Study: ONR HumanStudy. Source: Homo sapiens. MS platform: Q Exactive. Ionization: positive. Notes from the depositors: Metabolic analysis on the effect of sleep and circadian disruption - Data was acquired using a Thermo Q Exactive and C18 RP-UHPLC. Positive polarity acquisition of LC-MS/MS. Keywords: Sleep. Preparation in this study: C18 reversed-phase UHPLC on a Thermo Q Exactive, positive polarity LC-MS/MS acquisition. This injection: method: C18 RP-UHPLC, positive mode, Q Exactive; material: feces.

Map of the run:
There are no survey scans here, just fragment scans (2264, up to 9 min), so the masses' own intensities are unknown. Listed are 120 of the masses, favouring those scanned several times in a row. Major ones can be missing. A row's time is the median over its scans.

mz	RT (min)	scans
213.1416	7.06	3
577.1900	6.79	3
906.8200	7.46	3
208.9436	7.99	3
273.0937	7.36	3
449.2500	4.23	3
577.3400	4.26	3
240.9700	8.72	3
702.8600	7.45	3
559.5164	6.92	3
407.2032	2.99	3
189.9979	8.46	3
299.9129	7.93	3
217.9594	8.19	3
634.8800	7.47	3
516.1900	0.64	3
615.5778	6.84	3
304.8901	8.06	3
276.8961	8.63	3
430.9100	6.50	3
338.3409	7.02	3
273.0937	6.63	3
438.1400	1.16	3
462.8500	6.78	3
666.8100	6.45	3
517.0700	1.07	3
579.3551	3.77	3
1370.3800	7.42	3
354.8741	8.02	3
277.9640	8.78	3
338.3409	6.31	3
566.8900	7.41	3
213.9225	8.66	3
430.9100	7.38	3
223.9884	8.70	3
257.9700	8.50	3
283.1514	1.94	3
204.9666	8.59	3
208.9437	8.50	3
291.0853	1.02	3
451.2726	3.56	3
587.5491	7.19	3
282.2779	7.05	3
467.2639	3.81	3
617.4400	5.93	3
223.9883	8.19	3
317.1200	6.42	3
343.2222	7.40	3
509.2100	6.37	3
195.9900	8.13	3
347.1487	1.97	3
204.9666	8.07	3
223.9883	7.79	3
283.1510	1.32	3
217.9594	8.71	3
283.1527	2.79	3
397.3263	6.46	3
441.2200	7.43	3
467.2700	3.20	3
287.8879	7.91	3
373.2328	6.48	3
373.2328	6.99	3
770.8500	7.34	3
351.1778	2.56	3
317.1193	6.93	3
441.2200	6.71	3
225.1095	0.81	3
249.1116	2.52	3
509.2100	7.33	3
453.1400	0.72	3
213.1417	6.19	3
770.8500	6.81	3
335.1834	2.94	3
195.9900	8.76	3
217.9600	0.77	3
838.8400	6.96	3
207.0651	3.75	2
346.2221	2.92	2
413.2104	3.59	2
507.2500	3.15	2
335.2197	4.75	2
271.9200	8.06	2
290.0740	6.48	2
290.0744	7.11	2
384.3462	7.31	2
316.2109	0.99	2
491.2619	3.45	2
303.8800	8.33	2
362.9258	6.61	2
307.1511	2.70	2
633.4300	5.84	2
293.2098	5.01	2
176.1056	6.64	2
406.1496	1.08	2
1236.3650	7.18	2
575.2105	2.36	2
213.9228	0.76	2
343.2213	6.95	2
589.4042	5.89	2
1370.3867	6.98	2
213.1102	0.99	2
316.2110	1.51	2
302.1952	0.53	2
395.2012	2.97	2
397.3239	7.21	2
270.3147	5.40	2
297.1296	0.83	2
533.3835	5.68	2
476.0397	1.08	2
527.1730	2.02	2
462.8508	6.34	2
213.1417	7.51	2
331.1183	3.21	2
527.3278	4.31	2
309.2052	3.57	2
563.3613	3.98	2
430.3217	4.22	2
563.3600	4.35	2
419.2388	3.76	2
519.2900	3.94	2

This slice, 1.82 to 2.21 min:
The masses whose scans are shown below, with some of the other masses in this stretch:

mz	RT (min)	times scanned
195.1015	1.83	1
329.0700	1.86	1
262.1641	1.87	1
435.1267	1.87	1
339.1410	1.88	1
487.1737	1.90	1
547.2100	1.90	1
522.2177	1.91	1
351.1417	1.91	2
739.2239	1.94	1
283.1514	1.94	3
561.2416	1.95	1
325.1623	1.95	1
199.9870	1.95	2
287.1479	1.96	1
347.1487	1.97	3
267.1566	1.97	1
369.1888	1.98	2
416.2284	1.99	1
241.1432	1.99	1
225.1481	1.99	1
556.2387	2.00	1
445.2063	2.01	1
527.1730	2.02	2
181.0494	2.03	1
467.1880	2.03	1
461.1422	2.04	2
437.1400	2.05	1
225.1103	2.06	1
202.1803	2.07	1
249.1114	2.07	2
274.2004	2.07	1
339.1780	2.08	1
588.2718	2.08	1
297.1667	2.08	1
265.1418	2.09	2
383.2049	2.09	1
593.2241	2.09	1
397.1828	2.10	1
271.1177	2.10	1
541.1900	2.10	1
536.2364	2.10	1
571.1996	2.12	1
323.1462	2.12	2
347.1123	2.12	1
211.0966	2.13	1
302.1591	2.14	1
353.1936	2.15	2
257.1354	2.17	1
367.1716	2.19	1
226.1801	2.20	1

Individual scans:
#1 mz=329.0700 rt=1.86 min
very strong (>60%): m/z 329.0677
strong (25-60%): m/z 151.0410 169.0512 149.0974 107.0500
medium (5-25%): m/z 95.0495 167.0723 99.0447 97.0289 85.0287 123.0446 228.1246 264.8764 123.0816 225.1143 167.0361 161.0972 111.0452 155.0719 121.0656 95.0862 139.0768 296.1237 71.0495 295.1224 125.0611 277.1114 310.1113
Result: Tentatively Cc1cc(C)nc(NS(=O)(=O)c2ccc(NC=O)cc2)n1 (C13H14N4O3S, [M+Na]+). Class: Benzene and substituted derivatives. This ion alone may not settle the call.
Annotated peaks:
  m/z 71.0495 C4H7O+
  m/z 85.0287 C4H5O2+
  m/z 95.0495 C6H7O+
  m/z 95.0862 C7H11+
  m/z 97.0289 C5H5O2+
  m/z 99.0447 C5H7O2+
  m/z 107.0500 C7H7O+
  m/z 111.0452 C6H7O2+
  m/z 121.0656 C8H9O+
  m/z 123.0446 C7H7O2+
  m/z 125.0611 C7H9O2+
  m/z 139.0768 C8H11O2+
  m/z 149.0974 C10H13O+
  m/z 155.0719 C8H11O3+
  m/z 161.0972 C11H13O+
  m/z 225.1143 C13H13N4+
  m/z 329.0677 precursor

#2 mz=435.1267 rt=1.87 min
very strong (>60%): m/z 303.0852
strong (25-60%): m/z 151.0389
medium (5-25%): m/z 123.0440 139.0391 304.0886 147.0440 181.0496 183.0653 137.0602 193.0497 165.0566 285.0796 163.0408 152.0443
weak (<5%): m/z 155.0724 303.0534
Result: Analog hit: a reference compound | OCC1OC(Oc2cc(O)c3c(c2)OC(c2ccc(O)c(O)c2)C(O)C3)C(O)C1O | [M+H]+ | delta +12.0000 | +C. (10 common, 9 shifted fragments) That gives C21H22O10 ([M+H]+). The formula is firmer than the structure.
Annotated peaks:
  m/z 123.0440 C7H7O2+
  m/z 137.0602 C8H9O2+
  m/z 139.0391 C7H7O3+
  m/z 147.0440 C9H7O2+
  m/z 151.0389 C8H7O3+
  m/z 181.0496 C9H9O4+
  m/z 285.0796 C9H17O10+
  m/z 303.0852 C16H15O6+

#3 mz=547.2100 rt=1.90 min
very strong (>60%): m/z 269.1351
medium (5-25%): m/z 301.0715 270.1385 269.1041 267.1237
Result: Candidate ion formulas, none certain: C35H31O6+ 0.14; C27H35N2O8S+ 0.11.

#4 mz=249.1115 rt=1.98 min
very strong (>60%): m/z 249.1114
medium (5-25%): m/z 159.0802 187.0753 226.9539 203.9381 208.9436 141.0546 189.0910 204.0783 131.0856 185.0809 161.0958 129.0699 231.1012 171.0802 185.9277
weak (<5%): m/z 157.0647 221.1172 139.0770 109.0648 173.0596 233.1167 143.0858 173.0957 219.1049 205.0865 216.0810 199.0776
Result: The ion is C14H17O4+.
Annotated peaks:
  m/z 109.0648 C7H9O+
  m/z 129.0699 C10H9+
  m/z 131.0856 C10H11+
  m/z 139.0770 C8H11O2+
  m/z 141.0546 C7H9O3+
  m/z 143.0858 C11H11+
  m/z 157.0647 C11H9O+ (C3H8O3 lost)
  m/z 159.0802 C11H11O+ (C3H6O3 lost)
  m/z 161.0958 C11H13O+ (C3H4O3 lost)
  m/z 171.0802 C12H11O+ (C2H6O3 lost)
  m/z 173.0596 C11H9O2+ (C3H8O2 lost)
  m/z 173.0957 C12H13O+ (C2H4O3 lost)
  m/z 185.0809 C9H13O4+ (C5H4 lost)
  m/z 187.0753 C12H11O2+ (C2H6O2 lost)
  m/z 189.0910 C12H13O2+ (C2H4O2 lost)
  m/z 205.0865 C12H13O3+ (C2H4O lost)
  m/z 221.1172 C13H17O3+ (CO lost)
  m/z 231.1012 C14H15O3+ (H2O lost)
  m/z 249.1114 precursor

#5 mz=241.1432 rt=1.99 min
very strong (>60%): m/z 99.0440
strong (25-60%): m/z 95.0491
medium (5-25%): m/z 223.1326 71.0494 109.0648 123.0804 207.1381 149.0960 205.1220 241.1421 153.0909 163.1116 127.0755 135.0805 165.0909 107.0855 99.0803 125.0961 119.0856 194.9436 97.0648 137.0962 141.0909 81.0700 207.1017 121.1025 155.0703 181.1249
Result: The ion is C13H21O4+.
Annotated peaks:
  m/z 71.0494 C4H7O+
  m/z 81.0700 C6H9+
  m/z 95.0491 C6H7O+
  m/z 97.0648 C6H9O+
  m/z 99.0440 C5H7O2+
  m/z 99.0803 C6H11O+
  m/z 107.0855 C8H11+
  m/z 109.0648 C7H9O+
  m/z 119.0856 C9H11+
  m/z 121.1025 C9H13+
  m/z 127.0755 C7H11O2+
  m/z 135.0805 C9H11O+
  m/z 137.0962 C9H13O+
  m/z 141.0909 C8H13O2+
  m/z 149.0960 C10H13O+ (C3H8O3 lost)
  m/z 153.0909 C9H13O2+ (C4H8O2 lost)
  m/z 155.0703 C8H11O3+ (C5H10O lost)
  m/z 163.1116 C11H15O+ (C2H6O3 lost)
  m/z 165.0909 C10H13O2+ (C3H8O2 lost)
  m/z 205.1220 C13H17O2+ (2 H2O lost)
  m/z 207.1017 C12H15O3+
  m/z 223.1326 C13H19O3+ (H2O lost)
  m/z 241.1421 precursor
Candidates for C13H20O4 [M+H]+, with the chance of each:
  tridecane-2,5,8,11-tetrone, CCC(=O)CCC(=O)CCC(=O)CCC(C)=O (10%)
  tridecane-2,5,8,12-tetrone, CC(=O)CCCC(=O)CCC(=O)CCC(C)=O (6%)
  tridecane-2,5,9,12-tetrone, CC(=O)CCC(=O)CCCC(=O)CCC(C)=O (6%)
  other (78%)

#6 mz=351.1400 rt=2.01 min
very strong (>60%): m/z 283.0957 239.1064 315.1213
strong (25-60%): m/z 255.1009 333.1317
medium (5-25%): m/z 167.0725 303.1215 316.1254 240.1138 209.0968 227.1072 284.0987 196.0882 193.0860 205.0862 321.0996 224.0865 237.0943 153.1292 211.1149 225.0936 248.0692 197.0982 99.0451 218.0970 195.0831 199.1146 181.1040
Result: Precursor loses H2O to 333.1317, 2 H2O to 315.1213.

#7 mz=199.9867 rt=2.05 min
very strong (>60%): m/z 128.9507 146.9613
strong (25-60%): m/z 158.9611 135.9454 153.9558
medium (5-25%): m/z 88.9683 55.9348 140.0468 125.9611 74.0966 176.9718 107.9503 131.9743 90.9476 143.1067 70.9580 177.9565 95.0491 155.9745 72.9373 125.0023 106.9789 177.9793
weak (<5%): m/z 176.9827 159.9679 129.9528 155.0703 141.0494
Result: Reads as inorganic or metal-containing ion.

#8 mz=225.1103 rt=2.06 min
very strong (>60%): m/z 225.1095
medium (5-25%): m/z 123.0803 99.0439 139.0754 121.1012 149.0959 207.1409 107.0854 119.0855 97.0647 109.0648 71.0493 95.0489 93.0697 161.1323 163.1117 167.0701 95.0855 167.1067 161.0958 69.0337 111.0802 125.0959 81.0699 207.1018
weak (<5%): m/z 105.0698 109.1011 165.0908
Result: Ion formula probably C12H17O4+. This spectrum alone may not be enough to confirm it.
Annotated peaks:
  m/z 69.0337 C4H5O+
  m/z 71.0493 C4H7O+
  m/z 81.0699 C6H9+
  m/z 93.0697 C7H9+
  m/z 95.0489 C6H7O+
  m/z 95.0855 C7H11+
  m/z 97.0647 C6H9O+
  m/z 99.0439 C5H7O2+
  m/z 105.0698 C8H9+
  m/z 107.0854 C8H11+
  m/z 109.0648 C7H9O+
  m/z 109.1011 C8H13+
  m/z 111.0802 C7H11O+
  m/z 119.0855 C9H11+
  m/z 121.1012 C9H13+
  m/z 139.0754 C8H11O2+ (C4H6O2 lost)
  m/z 149.0959 C10H13O+ (C2H4O3 lost)
  m/z 161.0958 C11H13O+ (CH2O2 + H2O lost)
  m/z 163.1117 C11H15O+ (CH2O3 lost)
  m/z 165.0908 C10H13O2+ (C2H4O2 lost)
  m/z 167.0701 C9H11O3+ (C3H6O lost)
  m/z 167.1067 C10H15O2+ (C2H2O2 lost)
  m/z 207.1018 C12H15O3+ (H2O lost)
  m/z 225.1095 precursor

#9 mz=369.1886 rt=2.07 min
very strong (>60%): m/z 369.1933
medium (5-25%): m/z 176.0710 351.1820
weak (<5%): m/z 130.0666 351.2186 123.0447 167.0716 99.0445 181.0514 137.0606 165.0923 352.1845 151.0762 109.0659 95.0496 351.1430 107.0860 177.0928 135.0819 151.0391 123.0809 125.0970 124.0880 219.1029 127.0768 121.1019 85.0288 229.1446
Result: Fragments with one fitting formula: 127.0768 C7H11O2+, 121.1019 C9H13+, 107.0860 C8H11+, 85.0288 C4H5O2+.

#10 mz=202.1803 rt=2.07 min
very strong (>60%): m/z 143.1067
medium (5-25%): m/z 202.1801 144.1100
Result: Tentatively Hexanoylcholine, CCCCCC(=O)OCC[N+](C)(C)C (C11H24NO2, [M]+).
Annotated peaks:
  m/z 143.1067 C8H15O2+ (C3H9N lost)
  m/z 202.1801 precursor
Candidates for C11H24NO2 [M]+, with the chance of each:
  Hexanoylcholine, CCCCCC(=O)OCC[N+](C)(C)C (51%)
  other (49%)

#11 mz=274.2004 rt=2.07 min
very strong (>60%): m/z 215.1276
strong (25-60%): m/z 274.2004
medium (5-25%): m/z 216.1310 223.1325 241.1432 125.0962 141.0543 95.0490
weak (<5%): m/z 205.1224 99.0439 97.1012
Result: Ion C14H28NO4+, likely [M]+ of C14H28NO4; structure open.
Annotated peaks:
  m/z 95.0490 C6H7O+
  m/z 97.1012 C7H13+
  m/z 99.0439 C5H7O2+
  m/z 141.0543 C7H9O3+
  m/z 215.1276 C11H19O4+ (C3H9N lost)
  m/z 274.2004 precursor
Candidates for C14H28NO4 [M]+, with the chance of each:
  2-(8-carboxyoctanoyloxy)ethyl-trimethylazanium, C[N+](C)(C)CCOC(=O)CCCCCCCC(=O)O (in silico) (11%)
  other (89%)

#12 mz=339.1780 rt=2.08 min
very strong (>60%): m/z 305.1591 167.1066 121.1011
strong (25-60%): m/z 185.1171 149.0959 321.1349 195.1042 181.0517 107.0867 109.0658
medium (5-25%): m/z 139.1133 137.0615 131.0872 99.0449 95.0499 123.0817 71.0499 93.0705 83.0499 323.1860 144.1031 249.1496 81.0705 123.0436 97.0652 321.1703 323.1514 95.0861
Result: Ion formula probably C18H27O6+. This spectrum alone may not be enough to confirm it.
Annotated peaks:
  m/z 71.0499 C4H7O+
  m/z 81.0705 C6H9+
  m/z 83.0499 C5H7O+
  m/z 93.0705 C7H9+
  m/z 95.0499 C6H7O+
  m/z 95.0861 C7H11+
  m/z 97.0652 C6H9O+
  m/z 99.0449 C5H7O2+
  m/z 107.0867 C8H11+
  m/z 109.0658 C7H9O+
  m/z 121.1011 C9H13+
  m/z 123.0436 C7H7O2+
  m/z 139.1133 C9H15O+
  m/z 149.0959 C10H13O+
  m/z 167.1066 C10H15O2+
  m/z 185.1171 C10H17O3+
  m/z 249.1496 C15H21O3+ (C3H6O3 lost)
  m/z 321.1703 C18H25O5+ (H2O lost)
  m/z 323.1514 C17H23O6+ (CH4 lost)
Candidates for C18H26O6 [M+H]+, with the chance of each:
  bis(3-hydroxy-2,2-dimethylpropyl) benzene-1,4-dicarboxylate, CC(C)(CO)COC(=O)c1ccc(C(=O)OCC(C)(C)CO)cc1 (8%)
  bis(5-hydroxypentyl) benzene-1,4-dicarboxylate, O=C(OCCCCCO)c1ccc(C(=O)OCCCCCO)cc1 (5%)
  other (87%)

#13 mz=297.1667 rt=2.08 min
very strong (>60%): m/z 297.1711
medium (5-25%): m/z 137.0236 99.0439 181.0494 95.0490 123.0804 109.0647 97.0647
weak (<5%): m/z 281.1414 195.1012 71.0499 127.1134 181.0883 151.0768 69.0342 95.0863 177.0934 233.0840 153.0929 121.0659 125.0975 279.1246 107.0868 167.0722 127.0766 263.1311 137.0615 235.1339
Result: Candidate ion formulas, none certain: C16H25O5+ 0.14. Fragments with one fitting formula: 127.1134 C8H15O+, 127.0766 C7H11O2+, 107.0868 C8H11+, 95.0863 C7H11+.

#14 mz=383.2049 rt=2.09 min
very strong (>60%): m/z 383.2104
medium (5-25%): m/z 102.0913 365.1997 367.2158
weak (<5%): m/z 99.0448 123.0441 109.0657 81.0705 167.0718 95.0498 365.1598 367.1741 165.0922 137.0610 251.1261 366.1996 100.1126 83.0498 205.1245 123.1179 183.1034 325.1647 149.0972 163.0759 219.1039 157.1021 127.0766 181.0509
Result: Fragments with one fitting formula: 127.0766 C7H11O2+, 123.1179 C9H15+, 100.1126 C6H14N+, 81.0705 C6H9+.

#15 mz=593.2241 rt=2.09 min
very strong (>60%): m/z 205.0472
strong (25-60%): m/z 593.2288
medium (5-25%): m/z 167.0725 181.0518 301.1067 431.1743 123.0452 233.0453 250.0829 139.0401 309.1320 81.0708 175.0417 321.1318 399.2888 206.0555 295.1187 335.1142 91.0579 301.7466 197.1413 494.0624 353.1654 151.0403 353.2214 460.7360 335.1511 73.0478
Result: Ion formula probably C27H38NaO13+. This scan alone may not settle the call.
Annotated peaks:
  m/z 81.0708 C6H9+
  m/z 123.0452 C7H7O2+
  m/z 139.0401 C7H7O3+
  m/z 151.0403 C8H7O3+
  m/z 233.0453 C12H9O5+
  m/z 295.1187 C15H19O6+
  m/z 335.1142 C17H19O7+
  m/z 335.1511 C18H23O6+

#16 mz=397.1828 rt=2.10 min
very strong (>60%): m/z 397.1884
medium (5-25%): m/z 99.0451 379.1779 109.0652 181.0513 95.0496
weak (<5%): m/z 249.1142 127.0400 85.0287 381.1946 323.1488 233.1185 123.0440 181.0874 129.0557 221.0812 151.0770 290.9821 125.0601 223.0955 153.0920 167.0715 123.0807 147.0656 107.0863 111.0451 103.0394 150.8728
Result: Candidate ion formulas, none certain: C20H29O8+ 0.22. Fragments with one fitting formula: 107.0863 C8H11+, 85.0287 C4H5O2+.

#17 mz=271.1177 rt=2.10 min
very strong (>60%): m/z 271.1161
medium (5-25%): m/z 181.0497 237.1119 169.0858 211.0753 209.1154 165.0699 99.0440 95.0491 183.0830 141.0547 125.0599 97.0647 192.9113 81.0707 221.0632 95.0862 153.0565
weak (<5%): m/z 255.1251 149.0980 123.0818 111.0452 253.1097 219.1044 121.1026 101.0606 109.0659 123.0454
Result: Ion formula probably C11H20NaO6+. This ion alone may not settle the call.
Annotated peaks:
  m/z 81.0707 C6H9+
  m/z 95.0491 C6H7O+
  m/z 95.0862 C7H11+
  m/z 97.0647 C6H9O+
  m/z 99.0440 C5H7O2+
  m/z 101.0606 C5H9O2+
  m/z 109.0659 C7H9O+
  m/z 111.0452 C6H7O2+
  m/z 121.1026 C9H13+
  m/z 123.0454 C7H7O2+
  m/z 125.0599 C7H9O2+
  m/z 141.0547 C7H9O3+
  m/z 169.0858 C9H13O3+
  m/z 209.1154 C10H18NaO3+ (CH2O3 lost)
  m/z 271.1161 precursor

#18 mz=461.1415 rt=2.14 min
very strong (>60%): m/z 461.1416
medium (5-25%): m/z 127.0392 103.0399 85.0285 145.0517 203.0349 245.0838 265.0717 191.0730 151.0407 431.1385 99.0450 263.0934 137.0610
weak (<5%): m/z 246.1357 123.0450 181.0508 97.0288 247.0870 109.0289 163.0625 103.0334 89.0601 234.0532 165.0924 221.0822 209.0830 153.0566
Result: Ion formula probably C21H26NaO10+. This spectrum alone may not be enough to confirm it.
Annotated peaks:
  m/z 85.0285 C4H5O2+
  m/z 89.0601 C4H9O2+
  m/z 97.0288 C5H5O2+
  m/z 99.0450 C5H7O2+
  m/z 103.0399 C4H7O3+
  m/z 109.0289 C6H5O2+
  m/z 123.0450 C7H7O2+
  m/z 127.0392 C6H7O3+
  m/z 137.0610 C8H9O2+
  m/z 165.0924 C10H13O2+
  m/z 181.0508 C9H9O4+
  m/z 203.0349 C11H7O4+
  m/z 209.0830 C11H13O4+
  m/z 221.0822 C12H13O4+
  m/z 263.0934 C14H15O5+
  m/z 265.0717 C13H13O6+
  m/z 461.1416 precursor

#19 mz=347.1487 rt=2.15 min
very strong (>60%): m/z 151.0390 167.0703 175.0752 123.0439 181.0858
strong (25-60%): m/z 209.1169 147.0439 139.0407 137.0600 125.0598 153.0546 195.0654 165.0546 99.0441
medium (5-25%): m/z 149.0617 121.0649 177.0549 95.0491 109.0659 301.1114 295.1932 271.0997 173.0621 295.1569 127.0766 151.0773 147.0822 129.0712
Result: Ion C19H23O6+, likely [M+H]+ of C19H22O6; structure open.
Annotated peaks:
  m/z 95.0491 C6H7O+
  m/z 99.0441 C5H7O2+
  m/z 109.0659 C7H9O+
  m/z 121.0649 C8H9O+
  m/z 123.0439 C7H7O2+
  m/z 125.0598 C7H9O2+
  m/z 127.0766 C7H11O2+
  m/z 129.0712 C10H9+
  m/z 137.0600 C8H9O2+
  m/z 147.0439 C9H7O2+
  m/z 151.0390 C8H7O3+
  m/z 153.0546 C8H9O3+
  m/z 165.0546 C9H9O3+
  m/z 167.0703 C9H11O3+
  m/z 175.0752 C11H11O2+
  m/z 177.0549 C10H9O3+
  m/z 181.0858 C10H13O3+
  m/z 195.0654 C10H11O4+
  m/z 209.1169 C12H17O3+

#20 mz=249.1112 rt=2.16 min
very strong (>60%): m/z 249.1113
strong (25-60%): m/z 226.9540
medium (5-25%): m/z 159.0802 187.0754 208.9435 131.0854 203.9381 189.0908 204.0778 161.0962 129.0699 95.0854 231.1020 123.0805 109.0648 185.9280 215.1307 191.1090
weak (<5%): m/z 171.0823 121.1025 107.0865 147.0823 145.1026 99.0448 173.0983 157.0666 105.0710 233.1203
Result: The ion is C14H17O4+.
Annotated peaks:
  m/z 95.0854 C7H11+
  m/z 99.0448 C5H7O2+
  m/z 105.0710 C8H9+
  m/z 107.0865 C8H11+
  m/z 109.0648 C7H9O+
  m/z 121.1025 C9H13+
  m/z 129.0699 C10H9+
  m/z 131.0854 C10H11+
  m/z 145.1026 C11H13+
  m/z 159.0802 C11H11O+ (C3H6O3 lost)
  m/z 161.0962 C11H13O+ (C3H4O3 lost)
  m/z 187.0754 C12H11O2+ (C2H6O2 lost)
  m/z 189.0908 C12H13O2+ (C2H4O2 lost)
  m/z 231.1020 C14H15O3+ (H2O lost)
  m/z 249.1113 precursor

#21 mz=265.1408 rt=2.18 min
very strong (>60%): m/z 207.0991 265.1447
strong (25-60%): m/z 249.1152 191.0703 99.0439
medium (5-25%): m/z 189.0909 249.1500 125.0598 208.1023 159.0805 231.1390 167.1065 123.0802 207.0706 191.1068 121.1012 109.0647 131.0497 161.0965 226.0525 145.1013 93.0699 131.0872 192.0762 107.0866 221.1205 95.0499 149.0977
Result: Ion formula probably C15H21O4+. This scan alone may not settle the call.

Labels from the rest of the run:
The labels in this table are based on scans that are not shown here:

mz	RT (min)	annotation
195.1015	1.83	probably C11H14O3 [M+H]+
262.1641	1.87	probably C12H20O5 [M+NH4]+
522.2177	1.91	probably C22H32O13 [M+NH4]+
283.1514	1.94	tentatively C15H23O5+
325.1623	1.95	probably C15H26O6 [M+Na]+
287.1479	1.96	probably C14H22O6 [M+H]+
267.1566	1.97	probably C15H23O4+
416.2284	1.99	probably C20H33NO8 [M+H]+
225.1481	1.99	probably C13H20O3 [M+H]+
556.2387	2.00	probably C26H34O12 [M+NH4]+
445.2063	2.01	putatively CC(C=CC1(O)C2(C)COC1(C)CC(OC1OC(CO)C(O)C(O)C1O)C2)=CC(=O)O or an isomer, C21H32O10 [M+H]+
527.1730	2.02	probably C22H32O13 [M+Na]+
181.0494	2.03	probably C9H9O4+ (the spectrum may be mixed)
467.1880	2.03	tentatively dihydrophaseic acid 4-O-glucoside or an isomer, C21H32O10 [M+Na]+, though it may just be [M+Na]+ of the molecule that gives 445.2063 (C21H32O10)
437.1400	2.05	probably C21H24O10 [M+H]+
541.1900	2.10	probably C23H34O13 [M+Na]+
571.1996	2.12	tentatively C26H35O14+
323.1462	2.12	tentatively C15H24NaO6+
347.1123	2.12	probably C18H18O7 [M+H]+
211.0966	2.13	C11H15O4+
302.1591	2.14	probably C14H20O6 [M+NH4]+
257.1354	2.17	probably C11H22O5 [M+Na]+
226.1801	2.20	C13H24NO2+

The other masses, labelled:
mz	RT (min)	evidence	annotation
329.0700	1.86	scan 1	tentatively Cc1cc(C)nc(NS(=O)(=O)c2ccc(NC=O)cc2)n1, C13H14N4O3S [M+Na]+
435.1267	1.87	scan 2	probably C21H22O10 [M+H]+
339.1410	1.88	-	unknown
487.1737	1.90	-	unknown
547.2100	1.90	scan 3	unknown
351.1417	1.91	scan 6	unknown
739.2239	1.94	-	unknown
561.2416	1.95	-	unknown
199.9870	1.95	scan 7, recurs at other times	probably an inorganic or metal-containing ion (perhaps background, or a peak's tail)
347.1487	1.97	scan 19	probably C19H22O6 [M+H]+
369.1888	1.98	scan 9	unknown
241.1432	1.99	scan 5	C13H21O4+
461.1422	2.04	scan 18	tentatively C21H26NaO10+
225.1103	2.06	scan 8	tentatively C12H17O4+
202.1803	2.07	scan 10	tentatively Hexanoylcholine, C11H24NO2 [M]+
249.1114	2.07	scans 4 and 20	C14H17O4+
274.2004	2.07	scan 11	probably C14H28NO4 [M]+
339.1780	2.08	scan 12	tentatively C18H27O6+
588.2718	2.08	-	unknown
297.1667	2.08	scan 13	unknown
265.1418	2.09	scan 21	tentatively C15H21O4+
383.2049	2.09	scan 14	unknown
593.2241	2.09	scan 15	tentatively C27H38NaO13+
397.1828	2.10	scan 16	unknown
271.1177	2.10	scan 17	tentatively C11H20NaO6+
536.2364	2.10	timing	probably [M+NH4]+ of the molecule that gives 541.1900 (C23H34O13)
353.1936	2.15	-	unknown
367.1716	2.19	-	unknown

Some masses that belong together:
- At 2.10 min, 2 masses probably come from one molecule, C23H34O13: 541.1900 [M+Na]+ and 536.2364 [M+NH4]+.